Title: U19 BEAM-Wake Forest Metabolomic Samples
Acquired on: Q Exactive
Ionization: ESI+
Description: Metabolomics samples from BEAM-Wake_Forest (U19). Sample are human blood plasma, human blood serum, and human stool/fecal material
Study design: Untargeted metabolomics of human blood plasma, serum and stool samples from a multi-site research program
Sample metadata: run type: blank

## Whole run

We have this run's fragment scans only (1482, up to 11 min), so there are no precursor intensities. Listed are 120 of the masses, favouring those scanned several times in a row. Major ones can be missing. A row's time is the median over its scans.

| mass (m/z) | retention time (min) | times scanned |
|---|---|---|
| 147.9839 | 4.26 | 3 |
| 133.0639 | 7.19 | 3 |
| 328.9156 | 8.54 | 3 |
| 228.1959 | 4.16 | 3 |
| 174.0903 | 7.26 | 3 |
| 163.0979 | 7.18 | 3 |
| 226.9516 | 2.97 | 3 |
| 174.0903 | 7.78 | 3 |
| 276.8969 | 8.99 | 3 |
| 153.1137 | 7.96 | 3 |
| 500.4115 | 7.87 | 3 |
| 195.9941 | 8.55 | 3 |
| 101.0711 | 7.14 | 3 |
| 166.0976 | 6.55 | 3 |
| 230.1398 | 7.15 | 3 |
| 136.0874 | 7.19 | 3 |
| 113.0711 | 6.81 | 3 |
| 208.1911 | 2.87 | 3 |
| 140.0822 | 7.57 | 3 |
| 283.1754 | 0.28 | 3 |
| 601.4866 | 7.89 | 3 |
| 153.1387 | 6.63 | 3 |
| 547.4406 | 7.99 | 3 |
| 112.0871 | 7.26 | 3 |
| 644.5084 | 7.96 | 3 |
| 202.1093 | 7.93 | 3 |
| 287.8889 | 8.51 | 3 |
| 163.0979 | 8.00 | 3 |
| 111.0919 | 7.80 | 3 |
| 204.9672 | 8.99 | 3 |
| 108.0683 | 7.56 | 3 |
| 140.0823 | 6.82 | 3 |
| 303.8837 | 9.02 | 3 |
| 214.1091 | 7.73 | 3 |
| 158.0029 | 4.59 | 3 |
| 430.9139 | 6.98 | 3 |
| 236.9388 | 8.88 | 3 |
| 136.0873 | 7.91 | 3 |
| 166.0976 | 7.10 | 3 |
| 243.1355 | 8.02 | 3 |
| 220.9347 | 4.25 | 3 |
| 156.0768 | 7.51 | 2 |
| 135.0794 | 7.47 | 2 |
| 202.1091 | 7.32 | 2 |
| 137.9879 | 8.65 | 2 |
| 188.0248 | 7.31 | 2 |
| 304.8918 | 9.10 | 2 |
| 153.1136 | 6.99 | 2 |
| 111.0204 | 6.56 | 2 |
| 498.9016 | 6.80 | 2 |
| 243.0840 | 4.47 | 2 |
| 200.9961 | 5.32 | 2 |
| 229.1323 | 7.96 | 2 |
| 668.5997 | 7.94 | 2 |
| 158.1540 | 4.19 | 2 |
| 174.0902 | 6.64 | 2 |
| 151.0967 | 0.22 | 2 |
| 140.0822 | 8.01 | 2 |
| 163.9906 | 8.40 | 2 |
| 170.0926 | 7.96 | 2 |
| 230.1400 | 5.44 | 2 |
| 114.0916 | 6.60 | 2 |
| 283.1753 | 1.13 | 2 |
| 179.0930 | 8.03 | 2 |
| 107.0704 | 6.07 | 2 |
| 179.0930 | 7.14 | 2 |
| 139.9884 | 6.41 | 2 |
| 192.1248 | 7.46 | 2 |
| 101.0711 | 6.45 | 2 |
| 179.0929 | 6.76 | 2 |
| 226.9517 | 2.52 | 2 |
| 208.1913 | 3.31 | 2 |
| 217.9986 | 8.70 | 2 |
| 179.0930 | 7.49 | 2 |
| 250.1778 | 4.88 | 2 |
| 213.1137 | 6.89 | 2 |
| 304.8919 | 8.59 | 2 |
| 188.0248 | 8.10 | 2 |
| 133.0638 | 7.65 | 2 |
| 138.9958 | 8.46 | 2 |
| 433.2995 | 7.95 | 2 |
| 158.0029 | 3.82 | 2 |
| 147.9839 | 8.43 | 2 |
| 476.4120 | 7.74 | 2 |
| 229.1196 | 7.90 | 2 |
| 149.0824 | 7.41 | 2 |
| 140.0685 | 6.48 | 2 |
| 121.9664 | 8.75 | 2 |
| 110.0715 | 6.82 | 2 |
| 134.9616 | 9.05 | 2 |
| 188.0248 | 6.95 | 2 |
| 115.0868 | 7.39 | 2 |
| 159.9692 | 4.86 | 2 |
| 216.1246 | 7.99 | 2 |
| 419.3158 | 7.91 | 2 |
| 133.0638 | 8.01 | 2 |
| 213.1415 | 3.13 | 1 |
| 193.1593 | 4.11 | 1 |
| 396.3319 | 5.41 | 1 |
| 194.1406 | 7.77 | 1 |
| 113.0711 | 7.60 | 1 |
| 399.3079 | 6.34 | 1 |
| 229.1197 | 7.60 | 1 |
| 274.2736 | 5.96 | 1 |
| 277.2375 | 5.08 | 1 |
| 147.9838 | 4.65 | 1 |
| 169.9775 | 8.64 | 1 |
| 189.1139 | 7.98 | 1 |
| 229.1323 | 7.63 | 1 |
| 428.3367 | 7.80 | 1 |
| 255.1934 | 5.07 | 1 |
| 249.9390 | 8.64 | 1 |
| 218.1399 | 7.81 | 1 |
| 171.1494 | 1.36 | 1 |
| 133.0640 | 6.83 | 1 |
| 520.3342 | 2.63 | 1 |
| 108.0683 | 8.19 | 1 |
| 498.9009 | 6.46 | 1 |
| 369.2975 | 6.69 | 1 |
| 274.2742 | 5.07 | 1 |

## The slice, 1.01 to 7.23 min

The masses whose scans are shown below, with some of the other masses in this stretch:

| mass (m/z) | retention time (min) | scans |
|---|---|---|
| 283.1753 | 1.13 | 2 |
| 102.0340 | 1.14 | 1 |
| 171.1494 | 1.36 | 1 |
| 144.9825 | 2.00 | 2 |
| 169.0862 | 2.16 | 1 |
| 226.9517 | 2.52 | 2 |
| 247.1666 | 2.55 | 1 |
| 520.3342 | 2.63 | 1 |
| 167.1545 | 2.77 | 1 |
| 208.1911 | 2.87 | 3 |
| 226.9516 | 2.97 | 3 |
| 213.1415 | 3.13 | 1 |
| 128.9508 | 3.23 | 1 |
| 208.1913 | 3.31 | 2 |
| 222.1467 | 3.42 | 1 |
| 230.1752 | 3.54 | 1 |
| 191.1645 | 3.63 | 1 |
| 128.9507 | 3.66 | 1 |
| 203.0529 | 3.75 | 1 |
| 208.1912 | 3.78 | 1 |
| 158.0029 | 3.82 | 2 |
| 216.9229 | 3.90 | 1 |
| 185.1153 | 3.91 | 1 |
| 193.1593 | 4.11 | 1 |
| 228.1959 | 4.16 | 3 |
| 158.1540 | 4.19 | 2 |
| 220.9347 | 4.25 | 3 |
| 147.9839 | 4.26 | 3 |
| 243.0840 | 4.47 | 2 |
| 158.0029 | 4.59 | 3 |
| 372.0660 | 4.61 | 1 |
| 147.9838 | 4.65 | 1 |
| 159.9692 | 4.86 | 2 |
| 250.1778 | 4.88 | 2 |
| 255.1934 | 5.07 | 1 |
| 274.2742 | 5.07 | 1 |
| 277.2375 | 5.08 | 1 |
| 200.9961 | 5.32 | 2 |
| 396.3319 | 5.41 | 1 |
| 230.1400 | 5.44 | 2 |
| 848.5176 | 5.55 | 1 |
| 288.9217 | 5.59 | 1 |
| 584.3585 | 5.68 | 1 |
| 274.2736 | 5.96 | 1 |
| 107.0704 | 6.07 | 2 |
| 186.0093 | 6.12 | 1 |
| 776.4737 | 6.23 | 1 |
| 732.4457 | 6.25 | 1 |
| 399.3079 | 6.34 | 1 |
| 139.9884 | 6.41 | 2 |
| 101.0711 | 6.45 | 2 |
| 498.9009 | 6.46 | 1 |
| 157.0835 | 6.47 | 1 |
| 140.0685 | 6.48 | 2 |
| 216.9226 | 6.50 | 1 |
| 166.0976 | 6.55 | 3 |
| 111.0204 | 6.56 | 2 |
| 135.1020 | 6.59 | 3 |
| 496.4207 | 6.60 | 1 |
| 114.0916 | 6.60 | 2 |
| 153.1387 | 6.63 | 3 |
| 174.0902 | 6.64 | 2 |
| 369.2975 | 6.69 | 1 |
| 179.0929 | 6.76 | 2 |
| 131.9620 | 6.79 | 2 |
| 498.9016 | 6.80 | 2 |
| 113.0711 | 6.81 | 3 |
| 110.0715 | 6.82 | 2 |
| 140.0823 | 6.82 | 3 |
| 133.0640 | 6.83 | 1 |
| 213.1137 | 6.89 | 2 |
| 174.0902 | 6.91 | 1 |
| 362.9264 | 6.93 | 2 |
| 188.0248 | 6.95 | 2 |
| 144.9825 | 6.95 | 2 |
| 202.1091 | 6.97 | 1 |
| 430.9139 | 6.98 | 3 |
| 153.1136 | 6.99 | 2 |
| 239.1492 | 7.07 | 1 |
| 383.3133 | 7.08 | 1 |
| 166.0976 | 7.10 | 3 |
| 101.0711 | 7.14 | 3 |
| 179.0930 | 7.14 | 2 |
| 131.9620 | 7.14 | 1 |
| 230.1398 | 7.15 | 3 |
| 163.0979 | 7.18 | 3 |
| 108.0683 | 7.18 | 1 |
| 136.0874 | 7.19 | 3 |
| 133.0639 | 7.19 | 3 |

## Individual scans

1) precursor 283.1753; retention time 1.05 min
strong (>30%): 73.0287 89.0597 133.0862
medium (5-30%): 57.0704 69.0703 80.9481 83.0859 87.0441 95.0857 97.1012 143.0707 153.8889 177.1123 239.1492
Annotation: Likely Hexaethylene glycol, OCCOCCOCCOCCOCCOCCO or a close isomer (C12H26O7, [M+H]+). Estimated probability 0.84. Likely class: Organooxygen compounds.
Fragment ions:
- 57.0704 C4H9+
- 69.0703 C5H9+
- 73.0287 C3H5O2+
- 83.0859 C6H11+
- 87.0441 C4H7O2+
- 89.0597 C4H9O2+
- 95.0857 C7H11+
- 97.1012 C7H13+
- 133.0862 C6H13O3+
- 143.0707 C7H11O3+
- 177.1123 C8H17O4+
- 239.1492 C10H23O6+ (C2H4O lost)
Possible structures for C12H26O7 [M+H]+ (probability):
- 0.43 Hexaethylene glycol, OCCOCCOCCOCCOCCOCCO
- 0.57 something else

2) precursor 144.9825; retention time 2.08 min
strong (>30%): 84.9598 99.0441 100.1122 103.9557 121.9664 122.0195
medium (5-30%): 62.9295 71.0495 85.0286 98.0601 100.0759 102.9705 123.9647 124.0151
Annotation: Likely inorganic or metal-containing ion. A better scan would help confirm this. Estimated probability 0.78.

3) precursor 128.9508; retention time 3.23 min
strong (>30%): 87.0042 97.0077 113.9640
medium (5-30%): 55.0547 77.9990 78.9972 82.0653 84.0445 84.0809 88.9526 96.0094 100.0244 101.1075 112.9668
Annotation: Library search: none. No confident formula.

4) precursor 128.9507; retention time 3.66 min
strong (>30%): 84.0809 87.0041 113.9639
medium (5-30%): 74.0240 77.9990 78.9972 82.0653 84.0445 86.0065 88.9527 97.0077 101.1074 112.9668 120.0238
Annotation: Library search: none. No confident formula.

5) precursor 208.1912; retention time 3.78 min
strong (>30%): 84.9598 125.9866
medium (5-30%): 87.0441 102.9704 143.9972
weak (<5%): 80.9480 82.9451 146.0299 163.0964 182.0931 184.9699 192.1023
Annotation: Best ion formula, uncertain: C10H26NO3+. A better scan would help confirm this. Much of the strong signal is not assigned to this ion.

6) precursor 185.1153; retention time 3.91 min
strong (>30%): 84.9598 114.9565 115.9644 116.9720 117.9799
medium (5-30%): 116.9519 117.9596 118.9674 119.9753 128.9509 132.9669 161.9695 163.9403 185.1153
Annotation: Likely inorganic or metal-containing ion. Estimated probability 0.80.

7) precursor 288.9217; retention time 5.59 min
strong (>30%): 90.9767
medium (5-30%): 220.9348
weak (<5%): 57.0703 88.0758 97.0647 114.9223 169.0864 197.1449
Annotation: Likely inorganic or metal-containing ion. Estimated probability 0.80.

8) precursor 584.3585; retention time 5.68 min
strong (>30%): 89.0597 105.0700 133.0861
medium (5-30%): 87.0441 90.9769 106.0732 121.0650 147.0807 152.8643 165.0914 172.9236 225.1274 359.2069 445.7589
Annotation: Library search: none. Formula candidates: C34H50NO7+ 0.75. Assuming C34H50NO7+: peaks explained: 359.2069 C18H31O7+, 225.1274 C16H17O+, 165.0914 C10H13O2+, 147.0807 C10H11O+, 121.0650 C8H9O+, 105.0700 C8H9+, 87.0441 C4H7O2+.

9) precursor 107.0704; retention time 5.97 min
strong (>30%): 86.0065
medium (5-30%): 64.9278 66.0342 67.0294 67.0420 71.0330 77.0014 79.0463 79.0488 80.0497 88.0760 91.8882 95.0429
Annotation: Ion formula C4H11O3+; adduct and structure open. A better scan would help confirm this. Much of the strong signal is not assigned to this ion.

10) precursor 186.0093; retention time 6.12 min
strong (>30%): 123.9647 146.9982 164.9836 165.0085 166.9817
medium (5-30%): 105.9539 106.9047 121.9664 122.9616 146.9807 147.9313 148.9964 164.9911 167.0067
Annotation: Likely inorganic or metal-containing ion. Estimated probability 0.80.

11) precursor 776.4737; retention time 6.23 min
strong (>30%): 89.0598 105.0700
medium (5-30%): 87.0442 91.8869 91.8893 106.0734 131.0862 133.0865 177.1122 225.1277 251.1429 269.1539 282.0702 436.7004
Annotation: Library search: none. No confident formula. By mass alone: 133.0865 C6H13O3+, 131.0862 C10H11+, 105.0700 C8H9+, 89.0598 C4H9O2+, 87.0442 C4H7O2+.

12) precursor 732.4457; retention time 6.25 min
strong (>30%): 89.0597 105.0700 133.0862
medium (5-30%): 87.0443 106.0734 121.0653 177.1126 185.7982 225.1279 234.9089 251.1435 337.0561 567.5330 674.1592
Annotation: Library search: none. No confident formula. By mass alone: 133.0862 C6H13O3+, 121.0653 C8H9O+, 105.0700 C8H9+, 89.0597 C4H9O2+, 87.0443 C4H7O2+.

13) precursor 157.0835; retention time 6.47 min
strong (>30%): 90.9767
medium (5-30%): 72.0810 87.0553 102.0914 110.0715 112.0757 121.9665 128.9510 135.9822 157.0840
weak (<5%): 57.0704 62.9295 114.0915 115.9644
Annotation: Ion formula C6H14NaO3+; adduct and structure open. Another ion of the same compound would help confirm this. Much of the strong signal is not assigned to this ion.

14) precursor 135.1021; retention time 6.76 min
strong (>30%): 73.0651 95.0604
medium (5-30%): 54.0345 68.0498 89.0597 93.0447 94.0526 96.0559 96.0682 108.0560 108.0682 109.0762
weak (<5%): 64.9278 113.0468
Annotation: [M+H]+ of C6H14O3, probably 2-(2-Ethoxyethoxy)ethanol, CCOCCOCCO.

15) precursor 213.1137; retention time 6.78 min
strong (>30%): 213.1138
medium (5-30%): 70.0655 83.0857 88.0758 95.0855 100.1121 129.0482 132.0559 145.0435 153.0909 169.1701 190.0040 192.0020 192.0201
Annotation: Best ion formula, uncertain: C12H13N4+. Another ion of the same compound would help confirm this.

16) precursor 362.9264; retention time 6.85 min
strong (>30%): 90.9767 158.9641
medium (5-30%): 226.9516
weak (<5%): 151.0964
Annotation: Likely salt cluster ion. Estimated probability 0.94.

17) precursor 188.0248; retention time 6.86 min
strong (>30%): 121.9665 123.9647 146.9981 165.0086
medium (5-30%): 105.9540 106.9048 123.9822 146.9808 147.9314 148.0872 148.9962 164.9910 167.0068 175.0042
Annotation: Reads as iron adduct ion (FeC5H12N2O2+). Estimated probability 0.65.

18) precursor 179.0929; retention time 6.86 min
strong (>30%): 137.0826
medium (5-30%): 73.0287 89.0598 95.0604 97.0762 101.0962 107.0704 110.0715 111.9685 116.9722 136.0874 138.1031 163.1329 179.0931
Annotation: Ion C8H11N4O+, likely [M+H]+ of C8H10N4O; structure open. Estimated probability 0.86.
Fragment ions:
- 95.0604 C5H7N2+ (C3H4N2O lost)
- 97.0762 C5H9N2+ (C3H2N2O lost)
- 110.0715 C5H8N3+ (C3H3NO lost)
- 136.0874 C7H10N3+ (HNCO lost)
- 137.0826 C6H9N4+ (C2H2O lost)
- 179.0931 C8H11N4O+ (precursor)

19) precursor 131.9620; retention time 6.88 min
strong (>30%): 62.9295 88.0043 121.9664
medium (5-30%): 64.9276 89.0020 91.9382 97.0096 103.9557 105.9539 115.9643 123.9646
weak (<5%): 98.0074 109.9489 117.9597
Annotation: Likely inorganic or metal-containing ion. Estimated probability 0.80.

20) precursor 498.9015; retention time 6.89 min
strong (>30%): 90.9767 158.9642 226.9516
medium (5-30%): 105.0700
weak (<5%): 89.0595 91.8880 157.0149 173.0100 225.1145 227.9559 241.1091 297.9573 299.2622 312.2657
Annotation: Likely salt cluster ion. Estimated probability 0.96.

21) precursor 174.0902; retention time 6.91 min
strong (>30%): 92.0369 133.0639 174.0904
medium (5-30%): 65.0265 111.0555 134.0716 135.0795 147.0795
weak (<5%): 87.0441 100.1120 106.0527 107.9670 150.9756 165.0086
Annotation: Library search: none. No confident formula. Mass differences fit HCN to 147.0795. By mass alone: 134.0716 C7H8N3+, 100.1120 C6H14N+.

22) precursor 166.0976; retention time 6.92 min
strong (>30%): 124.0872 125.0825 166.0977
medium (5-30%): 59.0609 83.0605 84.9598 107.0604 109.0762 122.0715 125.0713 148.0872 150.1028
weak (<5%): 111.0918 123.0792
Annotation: Ion C8H12N3O+, likely [M+H]+ of C8H11N3O; structure open. Estimated probability 0.87.
Fragment ions:
- 59.0609 C2H7N2+
- 83.0605 C4H7N2+ (C4H5NO lost)
- 107.0604 C6H7N2+ (C2H5NO lost)
- 109.0762 C6H9N2+ (C2H3NO lost)
- 111.0918 C6H11N2+ (C2HNO lost)
- 122.0715 C6H8N3+ (C2H4O lost)
- 124.0872 C6H10N3+ (C2H2O lost)
- 125.0713 C6H9N2O+ (C2H3N lost)
- 148.0872 C8H10N3+ (H2O lost)
- 166.0977 C8H12N3O+ (precursor)
Possible structures for C8H11N3O [M+H]+ (probability):
- 0.09 N-(2,5-dimethylpyrimidin-4-yl)acetamide, CC(=O)Nc1nc(C)ncc1C (in silico)
- 0.04 CC(=O)Nc1cnc(C)nc1C (in silico)
- 0.04 CC(=O)Nc1nc(C)cnc1C (in silico)
- 0.83 something else

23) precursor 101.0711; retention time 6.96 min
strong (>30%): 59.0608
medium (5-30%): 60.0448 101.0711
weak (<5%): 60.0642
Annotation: Ion C4H9N2O+, likely [M+H]+ of C4H8N2O; structure open. Estimated probability 0.82. Likely class: Carboxylic acids and derivatives.
Fragment ions:
- 59.0608 C2H7N2+ (C2H2O lost)
- 60.0448 C2H6NO+ (C2H3N lost)
- 101.0711 C4H9N2O+ (precursor)
Possible structures for C4H8N2O [M+H]+ (probability):
- 0.20 N-(1-aminoethylidene)acetamide, CC(=O)N=C(C)N
- 0.05 N-(methyliminomethyl)acetamide, CN=CNC(C)=O
- 0.75 something else

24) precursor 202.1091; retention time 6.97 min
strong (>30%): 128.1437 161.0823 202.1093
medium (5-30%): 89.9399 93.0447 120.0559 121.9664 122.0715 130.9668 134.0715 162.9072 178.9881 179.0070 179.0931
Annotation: Ion formula C10H12N5+; adduct and structure open. Estimated probability 0.98.
Fragment ions:
- 93.0447 C5H5N2+
- 120.0559 C6H6N3+ (C4H6N2 lost)
- 122.0715 C6H8N3+ (C4H4N2 lost)
- 134.0715 C7H8N3+ (C3H4N2 lost)
- 161.0823 C8H9N4+ (C2H3N lost)
- 202.1093 C10H12N5+ (precursor)

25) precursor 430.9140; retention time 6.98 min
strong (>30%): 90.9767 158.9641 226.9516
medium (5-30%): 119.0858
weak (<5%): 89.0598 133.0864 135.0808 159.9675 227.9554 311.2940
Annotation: Likely salt cluster ion. Estimated probability 0.84.

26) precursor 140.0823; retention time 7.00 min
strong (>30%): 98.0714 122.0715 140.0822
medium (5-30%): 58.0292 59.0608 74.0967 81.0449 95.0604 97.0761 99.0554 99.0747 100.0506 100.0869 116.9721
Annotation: Ion C6H10N3O+, likely [M+H]+ of C6H9N3O; structure open. Estimated probability 0.84.
Fragment ions:
- 58.0292 C2H4NO+ (C4H6N2 lost)
- 59.0608 C2H7N2+ (C4H3NO lost)
- 81.0449 C4H5N2+ (C2H5NO lost)
- 95.0604 C5H7N2+ (CH3NO lost)
- 97.0761 C5H9N2+ (HNCO lost)
- 98.0714 C4H8N3+ (C2H2O lost)
- 99.0554 C4H7N2O+ (C2H3N lost)
- 100.0506 C3H6N3O+ (C3H4 lost)
- 122.0715 C6H8N3+ (H2O lost)
- 140.0822 C6H10N3O+ (precursor)

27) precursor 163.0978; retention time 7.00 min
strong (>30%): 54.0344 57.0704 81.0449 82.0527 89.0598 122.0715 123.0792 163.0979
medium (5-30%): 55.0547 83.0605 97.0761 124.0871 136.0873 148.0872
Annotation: Ion formula C8H11N4+; adduct and structure open. Estimated probability 0.98.
Fragment ions:
- 54.0344 C3H4N+
- 55.0547 C4H7+
- 57.0704 C4H9+
- 81.0449 C4H5N2+ (C4H6N2 lost)
- 83.0605 C4H7N2+ (C4H4N2 lost)
- 97.0761 C5H9N2+ (C3H2N2 lost)
- 122.0715 C6H8N3+ (C2H3N lost)
- 123.0792 C6H9N3+•
- 124.0871 C6H10N3+ (C2HN lost)
- 136.0873 C7H10N3+ (HCN lost)
- 163.0979 C8H11N4+ (precursor)

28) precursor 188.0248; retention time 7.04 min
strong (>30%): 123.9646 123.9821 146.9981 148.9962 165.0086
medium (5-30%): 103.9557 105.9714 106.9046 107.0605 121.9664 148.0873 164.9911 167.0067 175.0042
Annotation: Reads as iron adduct ion (FeC5H12N2O2+). Estimated probability 0.65.

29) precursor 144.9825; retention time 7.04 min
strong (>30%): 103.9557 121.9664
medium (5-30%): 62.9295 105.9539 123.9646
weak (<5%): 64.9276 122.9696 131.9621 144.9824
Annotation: Likely inorganic or metal-containing ion. Estimated probability 0.80.

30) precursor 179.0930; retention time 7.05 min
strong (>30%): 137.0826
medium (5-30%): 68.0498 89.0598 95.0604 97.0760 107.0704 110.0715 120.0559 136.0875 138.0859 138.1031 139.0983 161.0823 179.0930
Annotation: Ion C8H11N4O+, likely [M+H]+ of C8H10N4O; structure open. Estimated probability 0.83.
Fragment ions:
- 68.0498 C4H6N+
- 95.0604 C5H7N2+ (C3H4N2O lost)
- 97.0760 C5H9N2+ (C3H2N2O lost)
- 110.0715 C5H8N3+ (C3H3NO lost)
- 120.0559 C6H6N3+ (C2H5NO lost)
- 136.0875 C7H10N3+ (HNCO lost)
- 137.0826 C6H9N4+ (C2H2O lost)
- 161.0823 C8H9N4+ (H2O lost)
- 179.0930 C8H11N4O+ (precursor)

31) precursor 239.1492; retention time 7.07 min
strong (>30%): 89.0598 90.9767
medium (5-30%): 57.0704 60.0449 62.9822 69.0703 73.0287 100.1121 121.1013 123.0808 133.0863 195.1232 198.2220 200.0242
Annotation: Ion formula C10H23O6+; adduct and structure open. Estimated probability 0.99. Likely class: Organooxygen compounds.
Fragment ions:
- 57.0704 C4H9+
- 69.0703 C5H9+
- 73.0287 C3H5O2+
- 89.0598 C4H9O2+
- 121.1013 C9H13+
- 123.0808 C8H11O+
- 133.0863 C6H13O3+
- 195.1232 C8H19O5+ (C2H4O lost)

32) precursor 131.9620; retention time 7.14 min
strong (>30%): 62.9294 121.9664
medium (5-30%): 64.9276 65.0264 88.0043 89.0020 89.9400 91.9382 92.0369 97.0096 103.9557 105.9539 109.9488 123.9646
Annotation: Likely inorganic or metal-containing ion. Estimated probability 0.80.

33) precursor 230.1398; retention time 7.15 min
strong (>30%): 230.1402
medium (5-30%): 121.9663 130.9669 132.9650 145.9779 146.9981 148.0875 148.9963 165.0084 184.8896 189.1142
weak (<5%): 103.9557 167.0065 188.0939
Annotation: Best ion formula, uncertain: C12H16N5+. A better scan would help confirm this.

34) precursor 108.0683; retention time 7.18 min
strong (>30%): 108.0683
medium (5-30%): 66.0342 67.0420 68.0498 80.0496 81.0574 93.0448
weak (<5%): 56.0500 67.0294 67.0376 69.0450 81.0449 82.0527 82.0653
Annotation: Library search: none. No confident formula. Mass differences fit HCN to 81.0574. By mass alone: 93.0448 C5H5N2+, 81.0449 C4H5N2+, 80.0496 C5H6N+, 69.0450 C3H5N2+, 68.0498 C4H6N+, 67.0294 C3H3N2+, 66.0342 C4H4N+.

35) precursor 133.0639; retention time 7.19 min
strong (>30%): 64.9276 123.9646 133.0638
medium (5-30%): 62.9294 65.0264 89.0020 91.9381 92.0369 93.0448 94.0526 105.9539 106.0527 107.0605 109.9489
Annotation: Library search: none. No confident formula. By mass alone: 93.0448 C5H5N2+.

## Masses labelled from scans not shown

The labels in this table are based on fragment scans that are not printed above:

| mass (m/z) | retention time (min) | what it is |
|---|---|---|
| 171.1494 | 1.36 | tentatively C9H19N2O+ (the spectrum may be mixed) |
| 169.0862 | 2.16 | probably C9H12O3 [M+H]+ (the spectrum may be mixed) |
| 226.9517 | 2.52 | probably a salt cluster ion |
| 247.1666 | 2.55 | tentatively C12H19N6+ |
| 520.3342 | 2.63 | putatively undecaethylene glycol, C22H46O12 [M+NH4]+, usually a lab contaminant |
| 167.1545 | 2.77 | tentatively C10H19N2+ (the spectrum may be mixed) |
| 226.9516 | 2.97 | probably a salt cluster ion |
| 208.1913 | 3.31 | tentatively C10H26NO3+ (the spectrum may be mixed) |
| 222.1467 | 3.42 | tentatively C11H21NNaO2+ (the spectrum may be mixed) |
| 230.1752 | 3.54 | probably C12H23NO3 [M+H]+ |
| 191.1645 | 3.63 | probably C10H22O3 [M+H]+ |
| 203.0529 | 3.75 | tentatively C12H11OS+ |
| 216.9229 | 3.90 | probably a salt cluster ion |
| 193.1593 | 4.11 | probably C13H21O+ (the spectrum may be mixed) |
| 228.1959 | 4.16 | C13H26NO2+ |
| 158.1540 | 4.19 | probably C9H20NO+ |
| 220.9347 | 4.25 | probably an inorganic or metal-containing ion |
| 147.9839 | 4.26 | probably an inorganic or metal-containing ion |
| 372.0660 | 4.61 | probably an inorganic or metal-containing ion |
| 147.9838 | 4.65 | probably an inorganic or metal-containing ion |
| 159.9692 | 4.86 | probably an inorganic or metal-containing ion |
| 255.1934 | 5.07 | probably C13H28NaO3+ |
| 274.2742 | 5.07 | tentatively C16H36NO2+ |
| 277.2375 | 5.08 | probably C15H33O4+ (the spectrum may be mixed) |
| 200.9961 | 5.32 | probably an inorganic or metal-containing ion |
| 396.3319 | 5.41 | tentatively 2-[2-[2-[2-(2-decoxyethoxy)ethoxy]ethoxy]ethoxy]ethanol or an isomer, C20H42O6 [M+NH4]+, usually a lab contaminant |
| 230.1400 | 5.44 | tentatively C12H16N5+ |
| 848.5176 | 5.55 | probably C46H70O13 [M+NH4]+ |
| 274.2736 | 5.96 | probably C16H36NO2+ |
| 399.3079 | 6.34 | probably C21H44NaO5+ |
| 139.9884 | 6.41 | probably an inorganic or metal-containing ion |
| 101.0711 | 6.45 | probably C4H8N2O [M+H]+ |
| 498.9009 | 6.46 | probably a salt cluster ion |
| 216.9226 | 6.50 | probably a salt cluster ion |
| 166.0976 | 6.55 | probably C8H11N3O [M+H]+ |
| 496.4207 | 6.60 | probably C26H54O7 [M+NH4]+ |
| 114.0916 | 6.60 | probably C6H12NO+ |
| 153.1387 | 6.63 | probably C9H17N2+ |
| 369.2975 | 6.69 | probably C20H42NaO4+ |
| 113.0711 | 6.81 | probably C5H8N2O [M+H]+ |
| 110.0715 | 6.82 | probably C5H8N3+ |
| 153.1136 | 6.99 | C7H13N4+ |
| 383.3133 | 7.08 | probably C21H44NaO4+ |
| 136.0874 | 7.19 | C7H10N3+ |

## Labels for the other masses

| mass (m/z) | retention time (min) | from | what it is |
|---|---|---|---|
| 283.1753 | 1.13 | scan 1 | likely Hexaethylene glycol or an isomer, C12H26O7 [M+H]+, usually a lab contaminant |
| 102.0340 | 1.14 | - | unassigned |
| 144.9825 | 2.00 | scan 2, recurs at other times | probably an inorganic or metal-containing ion (perhaps background, or a peak's tail) |
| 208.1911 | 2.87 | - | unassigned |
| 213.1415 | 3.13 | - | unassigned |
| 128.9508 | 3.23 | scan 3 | unassigned |
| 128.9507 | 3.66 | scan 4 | unassigned |
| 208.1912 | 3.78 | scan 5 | tentatively C10H26NO3+ (the spectrum may be mixed) |
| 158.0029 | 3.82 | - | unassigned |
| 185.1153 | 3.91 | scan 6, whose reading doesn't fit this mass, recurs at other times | unassigned (perhaps background, or a peak's tail) |
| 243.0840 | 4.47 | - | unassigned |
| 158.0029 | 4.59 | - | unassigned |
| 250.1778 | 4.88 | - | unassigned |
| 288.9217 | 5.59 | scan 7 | probably an inorganic or metal-containing ion |
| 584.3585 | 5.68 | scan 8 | unassigned |
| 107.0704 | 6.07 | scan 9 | probably C4H11O3+ (the spectrum may be mixed) |
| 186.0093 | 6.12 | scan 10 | probably an inorganic or metal-containing ion |
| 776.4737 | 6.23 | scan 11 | unassigned |
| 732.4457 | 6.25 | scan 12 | unassigned |
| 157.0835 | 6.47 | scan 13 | probably C6H14NaO3+ (the spectrum may be mixed) |
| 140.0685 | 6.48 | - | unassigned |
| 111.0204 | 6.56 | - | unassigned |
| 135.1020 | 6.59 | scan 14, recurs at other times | likely 2-(2-Ethoxyethoxy)ethanol, C6H14O3 [M+H]+, usually a lab contaminant (perhaps background, or a peak's tail) |
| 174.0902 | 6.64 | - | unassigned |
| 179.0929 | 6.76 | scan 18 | probably C8H10N4O [M+H]+ |
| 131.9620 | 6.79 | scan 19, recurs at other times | probably an inorganic or metal-containing ion (perhaps background, or a peak's tail) |
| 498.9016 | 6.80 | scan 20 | probably a salt cluster ion |
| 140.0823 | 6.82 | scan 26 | probably C6H9N3O [M+H]+ |
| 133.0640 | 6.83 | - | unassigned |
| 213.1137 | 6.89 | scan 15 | tentatively C12H13N4+ |
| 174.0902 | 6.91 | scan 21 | unassigned |
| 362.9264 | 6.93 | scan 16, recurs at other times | probably a salt cluster ion (perhaps background, or a peak's tail) |
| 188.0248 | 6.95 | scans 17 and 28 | probably an iron adduct ion |
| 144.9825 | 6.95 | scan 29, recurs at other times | probably an inorganic or metal-containing ion (perhaps background, or a peak's tail) |
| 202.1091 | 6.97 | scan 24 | C10H12N5+ |
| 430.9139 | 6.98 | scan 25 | probably a salt cluster ion |
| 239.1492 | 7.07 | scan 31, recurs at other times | C10H23O6+ (perhaps background, or a peak's tail) |
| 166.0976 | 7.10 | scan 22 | probably C8H11N3O [M+H]+ |
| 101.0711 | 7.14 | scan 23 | probably C4H8N2O [M+H]+ |
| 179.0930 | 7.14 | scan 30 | probably C8H10N4O [M+H]+ |
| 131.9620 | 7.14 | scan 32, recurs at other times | probably an inorganic or metal-containing ion (perhaps background, or a peak's tail) |
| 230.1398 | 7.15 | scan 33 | tentatively C12H16N5+ |
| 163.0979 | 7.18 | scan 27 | C8H11N4+ |
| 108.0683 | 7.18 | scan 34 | unassigned |
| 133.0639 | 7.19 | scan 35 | unassigned |